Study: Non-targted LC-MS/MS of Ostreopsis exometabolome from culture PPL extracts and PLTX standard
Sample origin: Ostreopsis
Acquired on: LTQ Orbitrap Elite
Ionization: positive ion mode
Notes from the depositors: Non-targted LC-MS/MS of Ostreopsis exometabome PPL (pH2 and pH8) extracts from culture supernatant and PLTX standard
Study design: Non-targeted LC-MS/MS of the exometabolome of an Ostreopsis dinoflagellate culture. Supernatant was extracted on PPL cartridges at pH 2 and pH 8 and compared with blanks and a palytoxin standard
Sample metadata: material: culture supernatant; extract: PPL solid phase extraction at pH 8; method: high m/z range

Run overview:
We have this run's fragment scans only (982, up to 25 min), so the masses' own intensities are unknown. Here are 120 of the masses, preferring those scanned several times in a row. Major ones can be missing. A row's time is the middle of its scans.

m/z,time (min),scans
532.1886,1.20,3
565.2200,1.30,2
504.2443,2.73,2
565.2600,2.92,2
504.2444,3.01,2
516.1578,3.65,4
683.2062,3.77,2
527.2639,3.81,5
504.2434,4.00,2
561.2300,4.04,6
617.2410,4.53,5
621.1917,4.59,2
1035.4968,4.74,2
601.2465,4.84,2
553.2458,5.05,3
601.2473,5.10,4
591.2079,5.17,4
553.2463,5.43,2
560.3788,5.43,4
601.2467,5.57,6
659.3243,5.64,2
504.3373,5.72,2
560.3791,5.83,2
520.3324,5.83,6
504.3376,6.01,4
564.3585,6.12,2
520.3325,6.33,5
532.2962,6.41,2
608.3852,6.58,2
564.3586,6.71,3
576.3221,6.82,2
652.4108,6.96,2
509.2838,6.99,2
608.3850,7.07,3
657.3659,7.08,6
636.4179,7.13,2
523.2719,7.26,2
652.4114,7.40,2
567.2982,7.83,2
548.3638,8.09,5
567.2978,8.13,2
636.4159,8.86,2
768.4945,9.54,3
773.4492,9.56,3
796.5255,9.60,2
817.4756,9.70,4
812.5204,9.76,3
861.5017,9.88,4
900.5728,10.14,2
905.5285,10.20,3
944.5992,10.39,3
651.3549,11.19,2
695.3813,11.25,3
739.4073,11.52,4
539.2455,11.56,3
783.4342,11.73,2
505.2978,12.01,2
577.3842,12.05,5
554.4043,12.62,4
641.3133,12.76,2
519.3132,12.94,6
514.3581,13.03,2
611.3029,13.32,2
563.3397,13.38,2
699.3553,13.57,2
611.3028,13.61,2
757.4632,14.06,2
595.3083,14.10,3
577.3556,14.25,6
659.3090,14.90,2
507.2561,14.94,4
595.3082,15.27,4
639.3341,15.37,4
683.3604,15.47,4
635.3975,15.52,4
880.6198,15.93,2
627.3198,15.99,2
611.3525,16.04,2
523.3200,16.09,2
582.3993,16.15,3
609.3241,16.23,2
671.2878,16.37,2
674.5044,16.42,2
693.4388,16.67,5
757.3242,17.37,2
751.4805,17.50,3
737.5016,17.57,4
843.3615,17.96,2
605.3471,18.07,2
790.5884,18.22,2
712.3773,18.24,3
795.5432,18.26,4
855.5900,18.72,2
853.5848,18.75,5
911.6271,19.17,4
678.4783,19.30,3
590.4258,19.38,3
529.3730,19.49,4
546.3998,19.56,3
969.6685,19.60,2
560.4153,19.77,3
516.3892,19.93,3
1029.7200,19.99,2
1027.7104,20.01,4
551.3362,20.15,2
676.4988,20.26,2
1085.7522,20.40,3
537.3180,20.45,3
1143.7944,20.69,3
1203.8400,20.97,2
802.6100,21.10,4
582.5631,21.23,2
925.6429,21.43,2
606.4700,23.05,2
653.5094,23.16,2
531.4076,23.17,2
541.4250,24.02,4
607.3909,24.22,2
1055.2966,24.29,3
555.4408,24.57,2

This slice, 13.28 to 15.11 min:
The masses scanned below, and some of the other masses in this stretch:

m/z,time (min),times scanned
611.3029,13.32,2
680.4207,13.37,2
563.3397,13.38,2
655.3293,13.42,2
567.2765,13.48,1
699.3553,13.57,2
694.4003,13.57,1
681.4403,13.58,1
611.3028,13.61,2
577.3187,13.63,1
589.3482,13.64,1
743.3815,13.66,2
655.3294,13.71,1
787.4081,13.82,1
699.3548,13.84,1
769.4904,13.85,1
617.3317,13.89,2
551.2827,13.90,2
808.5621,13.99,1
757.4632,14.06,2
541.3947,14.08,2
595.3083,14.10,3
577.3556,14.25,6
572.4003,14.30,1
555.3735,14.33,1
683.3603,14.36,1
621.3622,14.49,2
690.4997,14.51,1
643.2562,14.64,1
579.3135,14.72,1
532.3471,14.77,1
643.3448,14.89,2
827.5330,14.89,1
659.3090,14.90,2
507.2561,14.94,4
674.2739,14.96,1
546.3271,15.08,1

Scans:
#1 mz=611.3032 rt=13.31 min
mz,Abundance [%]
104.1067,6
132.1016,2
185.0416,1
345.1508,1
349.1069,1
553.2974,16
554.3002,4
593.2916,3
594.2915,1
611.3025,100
Best ion formula, uncertain: C29H48NaO12+. (p = 0.51).
Peaks:
- 185.0416 = C6H10NaO5+
- 345.1508 = C14H26NaO8+
- 593.2916 = C29H46NaO11+ (H2O lost)
- 611.3025 = C29H48NaO12+ precursor

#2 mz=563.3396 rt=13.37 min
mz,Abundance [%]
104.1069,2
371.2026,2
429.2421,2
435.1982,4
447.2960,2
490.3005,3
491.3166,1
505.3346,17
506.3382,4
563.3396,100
Ion C26H52NaO11+, likely [M+Na]+ of C26H52O11; structure open. (p = 0.77).
Peaks:
- 371.2026 = C17H32NaO7+
- 447.2960 = C23H43O8+
- 491.3166 = C23H48NaO9+ (C3H4O2 lost)
- 563.3396 = C26H52NaO11+ precursor
Candidates for C26H52O11 [M+Na]+, with the chance of each:
- CC(O)COC(C)COC(C)COC(C)COC(C)COC(C)COC(C)COC(C)COCC(=O)O (in silico) 9%
- CC(CO)OCC(C)OCC(C)OCC(C)OCC(C)OCC(C)OCC(C)OCC(C)OCC(=O)O (in silico) 6%
- not listed 85%

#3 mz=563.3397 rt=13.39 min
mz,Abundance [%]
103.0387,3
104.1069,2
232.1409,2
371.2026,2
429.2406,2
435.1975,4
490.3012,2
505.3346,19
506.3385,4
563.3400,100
Ion C26H52NaO11+, likely [M+Na]+ of C26H52O11; structure open. (p = 0.73).
Peaks:
- 103.0387 = C4H7O3+
- 371.2026 = C17H32NaO7+
- 563.3400 = C26H52NaO11+ precursor
Candidates for C26H52O11 [M+Na]+, with the chance of each:
- CC(O)COC(C)COC(C)COC(C)COC(C)COC(C)COC(C)COC(C)COCC(=O)O (in silico) 9%
- CC(CO)OCC(C)OCC(C)OCC(C)OCC(C)OCC(C)OCC(C)OCC(C)OCC(=O)O (in silico) 6%
- not listed 85%

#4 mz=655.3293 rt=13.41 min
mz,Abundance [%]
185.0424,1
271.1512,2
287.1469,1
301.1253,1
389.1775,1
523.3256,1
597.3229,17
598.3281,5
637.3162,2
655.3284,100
Ion C31H52NaO13+, likely [M+Na]+ of C31H52O13; structure open. (p = 0.98).
Peaks:
- 185.0424 = C6H10NaO5+
- 271.1512 = C12H24NaO5+
- 287.1469 = C12H24NaO6+
- 301.1253 = C12H22NaO7+
- 389.1775 = C16H30NaO9+
- 637.3162 = C31H50NaO12+ (H2O lost)
- 655.3284 = C31H52NaO13+ precursor

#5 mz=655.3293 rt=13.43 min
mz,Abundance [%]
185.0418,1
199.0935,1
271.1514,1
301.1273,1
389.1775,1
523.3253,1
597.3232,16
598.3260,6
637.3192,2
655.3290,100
Ion C31H52NaO13+, likely [M+Na]+ of C31H52O13; structure open. (p = 0.98).
Peaks:
- 185.0418 = C6H10NaO5+
- 199.0935 = C8H16NaO4+
- 271.1514 = C12H24NaO5+
- 301.1273 = C14H21O7+
- 389.1775 = C16H30NaO9+
- 637.3192 = C31H50NaO12+ (H2O lost)
- 655.3290 = C31H52NaO13+ precursor

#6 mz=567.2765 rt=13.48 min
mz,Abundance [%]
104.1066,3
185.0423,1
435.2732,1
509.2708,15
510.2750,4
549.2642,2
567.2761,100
Ion C27H44NaO11+, likely [M+Na]+ of C27H44O11; structure open. (p = 0.92).
Peaks:
- 185.0423 = C6H10NaO5+
- 509.2708 = C25H42NaO9+ (C2H2O2 lost)
- 549.2642 = C27H42NaO10+ (H2O lost)
- 567.2761 = C27H44NaO11+ precursor
Candidates for C27H44O11 [M+Na]+, with the chance of each:
- CC12CCC(C3(O)OC(C(=O)O)C(O)C(O)C3O)CC1CCC1C2C(O)CC2(C)C1CCC2(O)C(O)CO 10%
- not listed 90%

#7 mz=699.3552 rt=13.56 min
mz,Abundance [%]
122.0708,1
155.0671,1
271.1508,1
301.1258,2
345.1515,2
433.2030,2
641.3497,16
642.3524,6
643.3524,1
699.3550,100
Ion C33H56NaO14+, likely [M+Na]+ of C33H56O14; structure open. (p = 0.92).
Peaks:
- 155.0671 = C6H12NaO3+
- 271.1508 = C12H24NaO5+
- 301.1258 = C12H22NaO7+
- 345.1515 = C14H26NaO8+
- 433.2030 = C18H34NaO10+
- 699.3550 = C33H56NaO14+ precursor

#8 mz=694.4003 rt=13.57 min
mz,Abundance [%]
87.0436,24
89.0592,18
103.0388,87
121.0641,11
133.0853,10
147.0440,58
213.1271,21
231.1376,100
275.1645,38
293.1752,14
Appears at about the same time as scan 7, and together they fit one molecule, C33H56O14, as [M+Na]+ there and [M+NH4]+ here. That would make the ion C33H60NO14+.
Peaks:
- 87.0436 = C4H7O2+
- 89.0592 = C4H9O2+
- 103.0388 = C4H7O3+
- 121.0641 = C8H9O+
- 133.0853 = C6H13O3+
- 147.0440 = C9H7O2+
- 213.1271 = C15H17O+
- 231.1376 = C15H19O2+
- 275.1645 = C17H23O3+
- 293.1752 = C17H25O4+

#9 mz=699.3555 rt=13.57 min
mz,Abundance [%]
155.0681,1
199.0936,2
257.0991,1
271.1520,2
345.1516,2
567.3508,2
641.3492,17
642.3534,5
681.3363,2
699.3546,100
Ion C33H56NaO14+, likely [M+Na]+ of C33H56O14; structure open. (p = 0.92).
Peaks:
- 155.0681 = C6H12NaO3+
- 199.0936 = C8H16NaO4+
- 257.0991 = C10H18NaO6+
- 271.1520 = C12H24NaO5+
- 345.1516 = C14H26NaO8+
- 699.3546 = C33H56NaO14+ precursor

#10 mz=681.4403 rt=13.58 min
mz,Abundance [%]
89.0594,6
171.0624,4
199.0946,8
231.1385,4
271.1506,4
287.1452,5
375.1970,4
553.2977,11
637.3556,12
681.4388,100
Small ions: 89.0594 C4H9O2+. Commonly read as 89.0594 (polyethylene glycol unit), though other structures fit. No formula scored well. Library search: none.

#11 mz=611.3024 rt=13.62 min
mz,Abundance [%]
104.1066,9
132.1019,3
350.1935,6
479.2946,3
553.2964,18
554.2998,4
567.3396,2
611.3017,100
Small ions: 132.1019 C6H14NO2+, 104.1066 C5H14NO+. Commonly read as 104.1066 (choline), though other structures fit. No formula scored well. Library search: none.

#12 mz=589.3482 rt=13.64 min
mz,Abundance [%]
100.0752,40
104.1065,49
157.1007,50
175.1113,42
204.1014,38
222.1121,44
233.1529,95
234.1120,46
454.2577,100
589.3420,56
Ranked ion formulas (unconfirmed): C32H49N2O8+, score 0.89. If right, neutral C32H48N2O8, [M+H]+. Under C32H49N2O8+: assigned product ions: 454.2577 C27H36NO5+, 234.1120 C13H16NO3+, 233.1529 C15H21O2+, 222.1121 C12H16NO3+, 204.1014 C12H14NO2+, 175.1113 C12H15O+, 157.1007 C12H13+, 104.1065 C5H14NO+, 100.0752 C5H10NO+. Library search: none.

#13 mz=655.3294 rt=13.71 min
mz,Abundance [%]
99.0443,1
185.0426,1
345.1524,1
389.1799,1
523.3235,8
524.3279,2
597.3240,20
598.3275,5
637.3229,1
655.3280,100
Ion C31H52NaO13+, likely [M+Na]+ of C31H52O13; structure open. (p = 0.94).
Peaks:
- 99.0443 = C5H7O2+
- 185.0426 = C6H10NaO5+
- 389.1799 = C18H29O9+
- 655.3280 = C31H52NaO13+ precursor

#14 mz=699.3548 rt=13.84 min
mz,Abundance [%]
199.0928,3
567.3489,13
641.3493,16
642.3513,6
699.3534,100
Best ion formula, uncertain: C33H56NaO14+. (p = 0.61).
Peaks:
- 199.0928 = C8H16NaO4+
- 699.3534 = C33H56NaO14+ precursor

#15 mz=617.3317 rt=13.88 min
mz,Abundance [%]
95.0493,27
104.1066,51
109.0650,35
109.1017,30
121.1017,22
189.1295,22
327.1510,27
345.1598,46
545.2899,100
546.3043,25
Best ion formula, uncertain: C34H49O10+. (p = 0.63).
Peaks:
- 95.0493 = C6H7O+
- 109.0650 = C7H9O+
- 109.1017 = C8H13+
- 121.1017 = C9H13+
- 545.2899 = C34H41O6+

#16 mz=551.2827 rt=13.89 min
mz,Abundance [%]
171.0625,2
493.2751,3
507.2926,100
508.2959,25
Ion C27H44NaO10+, likely [M+Na]+ of C27H44O10; structure open. (p = 0.72).
Peaks:
- 507.2926 = C26H44NaO8+ (CO2 lost)

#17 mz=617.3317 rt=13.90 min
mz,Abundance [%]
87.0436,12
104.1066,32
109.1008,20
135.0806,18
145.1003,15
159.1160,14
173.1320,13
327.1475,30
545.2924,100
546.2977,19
Small ions: 173.1320 C13H17+, 159.1160 C12H15+, 145.1003 C11H13+, 135.0806 C9H11O+, 109.1008 C8H13+, 104.1066 C5H14NO+, 87.0436 C4H7O2+. Commonly read as 104.1066 (choline), though other structures fit. No formula scored well. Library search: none.

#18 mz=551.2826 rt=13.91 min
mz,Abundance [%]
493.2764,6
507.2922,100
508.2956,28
Neutral losses: CO2 to 507.2922. Ranked ion formulas (unconfirmed): C27H44NaO10+, score 0.42. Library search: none.

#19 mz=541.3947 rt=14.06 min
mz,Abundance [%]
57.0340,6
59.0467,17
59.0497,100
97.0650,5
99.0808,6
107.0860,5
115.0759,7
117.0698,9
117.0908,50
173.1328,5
Likely PPG (9), CC(O)COC(C)COC(C)COC(C)COC(C)COC(C)COC(C)COC(C)COC(C)CO (C27H56O10, [M+H]+). (p = 0.74). Class: Organooxygen compounds.
Peaks:
- 57.0340 = C3H5O+
- 59.0497 = C3H7O+
- 97.0650 = C6H9O+
- 99.0808 = C6H11O+
- 107.0860 = C8H11+
- 115.0759 = C6H11O2+
- 117.0698 = C9H9+
- 117.0908 = C6H13O2+
- 173.1328 = C13H17+
Candidates for C27H56O10 [M+H]+, with the chance of each:
- PPG (9), CC(O)COC(C)COC(C)COC(C)COC(C)COC(C)COC(C)COC(C)COC(C)CO 74%
- not listed 26%

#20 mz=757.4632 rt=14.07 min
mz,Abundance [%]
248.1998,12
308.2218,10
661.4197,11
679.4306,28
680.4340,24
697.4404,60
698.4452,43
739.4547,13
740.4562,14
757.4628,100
Neutral losses: C2H4O2 to 697.4404. No formula scored well. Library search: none.

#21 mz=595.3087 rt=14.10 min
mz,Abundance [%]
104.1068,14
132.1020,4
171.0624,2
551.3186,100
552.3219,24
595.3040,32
Ion C29H48NaO11+, likely [M+Na]+ of C29H48O11; structure open. (p = 0.81).
Peaks:
- 551.3186 = C28H48NaO9+ (CO2 lost)
- 595.3040 = C29H48NaO11+ precursor

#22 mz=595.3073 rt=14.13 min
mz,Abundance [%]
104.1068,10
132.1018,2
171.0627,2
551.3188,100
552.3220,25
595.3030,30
Ion C29H48NaO11+, likely [M+Na]+ of C29H48O11; structure open. (p = 0.81).
Peaks:
- 551.3188 = C28H48NaO9+ (CO2 lost)
- 595.3030 = C29H48NaO11+ precursor

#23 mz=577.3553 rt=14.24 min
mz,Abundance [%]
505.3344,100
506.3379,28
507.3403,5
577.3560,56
Ion C27H54NaO11+, likely [M+Na]+ of C27H54O11; structure open. This ion alone may not settle the call. (p = 0.91)

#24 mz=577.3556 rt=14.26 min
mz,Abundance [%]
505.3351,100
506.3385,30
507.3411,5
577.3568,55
Ion C27H54NaO11+, likely [M+Na]+ of C27H54O11; structure open. This ion alone may not settle the call. (p = 0.91)

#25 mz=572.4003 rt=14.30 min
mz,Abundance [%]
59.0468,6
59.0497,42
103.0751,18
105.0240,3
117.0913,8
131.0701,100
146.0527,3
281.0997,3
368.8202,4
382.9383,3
Comes out with scan 23, and together they fit one molecule, C27H54O11, as [M+Na]+ there and [M+NH4]+ here. The ion is then C27H58NO11+.
Peaks:
- 59.0497 = C3H7O+
- 103.0751 = C5H11O2+
- 117.0913 = C6H13O2+
- 131.0701 = C6H11O3+
Candidates for C27H54O11 [M+NH4]+, with the chance of each:
- CC(O)COC(C)COC(C)COC(C)COC(C)COC(C)COC(C)COC(C)COC(C)C(=O)O (in silico) 6%
- CC(O)COC(C)COC(C)COC(C)C(=O)OC(C)COC(C)COC(C)COC(C)COC(C)CO 6%
- not listed 88%

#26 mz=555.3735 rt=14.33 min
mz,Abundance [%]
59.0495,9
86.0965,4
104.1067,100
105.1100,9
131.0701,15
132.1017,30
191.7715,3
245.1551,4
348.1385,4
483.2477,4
Elutes with scan 23, and together they fit one molecule, C27H54O11, as [M+Na]+ there and [M+H]+ here. That would make the ion C27H55O11+.

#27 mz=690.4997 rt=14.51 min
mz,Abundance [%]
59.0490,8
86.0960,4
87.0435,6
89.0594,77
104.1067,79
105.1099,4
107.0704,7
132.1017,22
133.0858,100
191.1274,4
Composition C33H72NO13+; not identified further. (p = 0.96). Class: Organooxygen compounds.
Peaks:
- 59.0490 = C3H7O+
- 87.0435 = C4H7O2+
- 89.0594 = C4H9O2+
- 107.0704 = C4H11O3+
- 133.0858 = C6H13O3+

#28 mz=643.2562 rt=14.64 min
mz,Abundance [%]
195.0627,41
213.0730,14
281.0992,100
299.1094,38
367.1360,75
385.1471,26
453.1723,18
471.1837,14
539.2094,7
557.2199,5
Likely CC(O)CC(=O)OC(C)CC(=O)OC(C)CC(=O)OC(C)CC(=O)OC(C)CC(=O)OC(C)CC(=O)OC(C)CC(=O)O (C28H44O15, [M+Na]+). (p = 0.79).
Peaks:
- 195.0627 = C8H12NaO4+
- 213.0730 = C8H14NaO5+
- 281.0992 = C12H18NaO6+
- 299.1094 = C12H20NaO7+
- 367.1360 = C16H24NaO8+
- 453.1723 = C20H30NaO10+
Candidates for C28H44O15 [M+Na]+, with the chance of each:
- CC(O)CC(=O)OC(C)CC(=O)OC(C)CC(=O)OC(C)CC(=O)OC(C)CC(=O)OC(C)CC(=O)OC(C)CC(=O)O 79%
- not listed 21%

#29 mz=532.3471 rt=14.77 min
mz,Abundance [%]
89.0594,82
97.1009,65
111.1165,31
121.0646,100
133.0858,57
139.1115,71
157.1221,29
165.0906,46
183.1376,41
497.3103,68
Ion C27H50NO9+, likely [M+NH4]+ of C27H46O9; structure open. (p = 0.91).
Peaks:
- 89.0594 = C4H9O2+
- 97.1009 = C7H13+
- 111.1165 = C8H15+
- 121.0646 = C8H9O+
- 133.0858 = C6H13O3+
- 139.1115 = C9H15O+
- 157.1221 = C9H17O2+
- 165.0906 = C10H13O2+
- 183.1376 = C11H19O2+
- 497.3103 = C27H45O8+ (H2O + NH3 lost)

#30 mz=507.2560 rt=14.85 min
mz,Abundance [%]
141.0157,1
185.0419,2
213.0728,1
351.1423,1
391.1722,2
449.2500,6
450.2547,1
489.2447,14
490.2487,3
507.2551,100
Ion C25H40NaO9+, likely [M+Na]+ of C25H40O9; structure open. (p = 0.90).
Peaks:
- 141.0157 = C4H6NaO4+
- 185.0419 = C6H10NaO5+
- 213.0728 = C8H14NaO5+
- 391.1722 = C19H28NaO7+
- 449.2500 = C23H38NaO7+ (C2H2O2 lost)
- 489.2447 = C25H38NaO8+ (H2O lost)
- 507.2551 = C25H40NaO9+ precursor

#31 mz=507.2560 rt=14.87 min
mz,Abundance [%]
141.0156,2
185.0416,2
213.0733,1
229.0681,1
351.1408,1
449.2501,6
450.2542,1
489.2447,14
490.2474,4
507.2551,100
Ion C25H40NaO9+, likely [M+Na]+ of C25H40O9; structure open. (p = 0.91).
Peaks:
- 141.0156 = C4H6NaO4+
- 185.0416 = C6H10NaO5+
- 213.0733 = C8H14NaO5+
- 229.0681 = C8H14NaO6+
- 351.1408 = C16H24NaO7+
- 449.2501 = C23H38NaO7+ (C2H2O2 lost)
- 489.2447 = C25H38NaO8+ (H2O lost)
- 507.2551 = C25H40NaO9+ precursor

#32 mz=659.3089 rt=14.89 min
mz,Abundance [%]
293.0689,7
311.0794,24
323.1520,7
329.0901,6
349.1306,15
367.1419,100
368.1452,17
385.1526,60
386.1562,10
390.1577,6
Ranked ion formulas (unconfirmed): C34H48N2O9P+, score 0.08. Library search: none.

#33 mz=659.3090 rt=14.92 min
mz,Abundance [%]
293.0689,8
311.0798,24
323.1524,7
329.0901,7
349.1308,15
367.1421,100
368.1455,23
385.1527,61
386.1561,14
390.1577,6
Ranked ion formulas (unconfirmed): C37H47N4O3S2+, score 0.24; C34H48N2O9P+, score 0.09. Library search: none.

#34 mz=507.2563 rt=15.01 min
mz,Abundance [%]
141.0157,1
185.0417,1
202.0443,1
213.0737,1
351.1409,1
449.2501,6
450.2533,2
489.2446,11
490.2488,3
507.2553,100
Ion C25H40NaO9+, likely [M+Na]+ of C25H40O9; structure open. (p = 0.91).
Peaks:
- 141.0157 = C4H6NaO4+
- 185.0417 = C6H10NaO5+
- 213.0737 = C8H14NaO5+
- 351.1409 = C16H24NaO7+
- 449.2501 = C23H38NaO7+ (C2H2O2 lost)
- 489.2446 = C25H38NaO8+ (H2O lost)
- 507.2553 = C25H40NaO9+ precursor

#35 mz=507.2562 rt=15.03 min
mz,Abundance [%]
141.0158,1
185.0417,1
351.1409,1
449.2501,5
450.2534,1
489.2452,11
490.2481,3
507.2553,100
Ion C25H40NaO9+, likely [M+Na]+ of C25H40O9; structure open. (p = 0.91).
Peaks:
- 141.0158 = C4H6NaO4+
- 185.0417 = C6H10NaO5+
- 351.1409 = C16H24NaO7+
- 449.2501 = C23H38NaO7+ (C2H2O2 lost)
- 489.2452 = C25H38NaO8+ (H2O lost)
- 507.2553 = C25H40NaO9+ precursor

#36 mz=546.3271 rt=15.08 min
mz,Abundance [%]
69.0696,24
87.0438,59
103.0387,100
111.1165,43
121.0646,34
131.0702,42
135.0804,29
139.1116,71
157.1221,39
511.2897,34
Ion C27H48NO10+, likely [M+NH4]+ of C27H44O10; structure open. (p = 0.95).
Peaks:
- 69.0696 = C5H9+
- 87.0438 = C4H7O2+
- 103.0387 = C4H7O3+
- 111.1165 = C8H15+
- 121.0646 = C8H9O+
- 131.0702 = C6H11O3+
- 135.0804 = C9H11O+
- 139.1116 = C9H15O+
- 157.1221 = C9H17O2+
- 511.2897 = C27H43O9+ (H2O + NH3 lost)

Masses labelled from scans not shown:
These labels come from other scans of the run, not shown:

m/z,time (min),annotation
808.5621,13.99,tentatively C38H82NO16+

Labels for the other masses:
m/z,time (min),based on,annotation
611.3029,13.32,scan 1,"tentatively C29H48NaO12+, in a PEG-type series, so probably a contaminant"
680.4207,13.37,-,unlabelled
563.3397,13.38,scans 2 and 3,probably C26H52O11 [M+Na]+
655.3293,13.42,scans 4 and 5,"probably C31H52O13 [M+Na]+, in a PEG-type series, so probably a contaminant"
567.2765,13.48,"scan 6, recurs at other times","probably C27H44O11 [M+Na]+ (perhaps background, or a peak's tail)"
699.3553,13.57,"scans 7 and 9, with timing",probably [M+Na]+ of the molecule that gives 694.4003 (C33H56O14)
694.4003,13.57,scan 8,probably C33H56O14 [M+NH4]+
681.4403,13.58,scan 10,unlabelled
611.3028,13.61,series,"likely a PEG-type polymer or detergent, in a series 44.026 Da apart in neutral mass"
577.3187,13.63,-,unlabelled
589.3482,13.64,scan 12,unlabelled
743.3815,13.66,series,"likely a PEG-type polymer or detergent, in a series 44.026 Da apart in neutral mass"
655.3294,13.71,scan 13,"probably C31H52O13 [M+Na]+, in a PEG-type series, so probably a contaminant"
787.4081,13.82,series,"likely a PEG-type polymer or detergent, in a series 44.026 Da apart in neutral mass"
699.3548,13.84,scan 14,"tentatively C33H56NaO14+, in a PEG-type series, so probably a contaminant"
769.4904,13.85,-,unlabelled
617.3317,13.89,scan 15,tentatively C34H49O10+
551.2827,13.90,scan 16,probably C27H44O10 [M+Na]+
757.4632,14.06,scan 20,unlabelled
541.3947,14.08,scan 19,"likely PPG (9), C27H56O10 [M+H]+, usually a lab contaminant"
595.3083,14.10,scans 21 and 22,probably C29H48O11 [M+Na]+
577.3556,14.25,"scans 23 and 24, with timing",probably [M+Na]+ of the molecule that gives 572.4003 (C27H54O11)
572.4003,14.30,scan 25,probably C27H54O11 [M+NH4]+
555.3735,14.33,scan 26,probably C27H55O11+ (the spectrum may be mixed)
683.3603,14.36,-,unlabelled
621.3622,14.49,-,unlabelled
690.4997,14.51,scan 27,C33H72NO13+
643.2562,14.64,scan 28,"likely CC(O)CC(=O)OC(C)CC(=O)OC(C)CC(=O)OC(C)CC(=O)OC(C)CC(=O)OC(C)CC(=O)OC(C)CC(=O)O, C28H44O15 [M+Na]+, usually a lab contaminant"
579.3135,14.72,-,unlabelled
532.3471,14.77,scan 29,probably C27H46O9 [M+NH4]+
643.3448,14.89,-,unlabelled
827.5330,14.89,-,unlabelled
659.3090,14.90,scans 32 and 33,unlabelled
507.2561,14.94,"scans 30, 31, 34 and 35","probably C25H40O9 [M+Na]+, in a PEG-type series, so probably a contaminant"
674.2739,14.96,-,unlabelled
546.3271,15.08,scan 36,probably C27H44O10 [M+NH4]+

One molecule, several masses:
- At 13.57 min, 2 masses probably come from one molecule, C33H56O14: 694.4003 [M+NH4]+ and 699.3553 [M+Na]+.
- At 14.30 min, 2 masses probably come from one molecule, C27H54O11: 572.4003 [M+NH4]+ and 577.3556 [M+Na]+.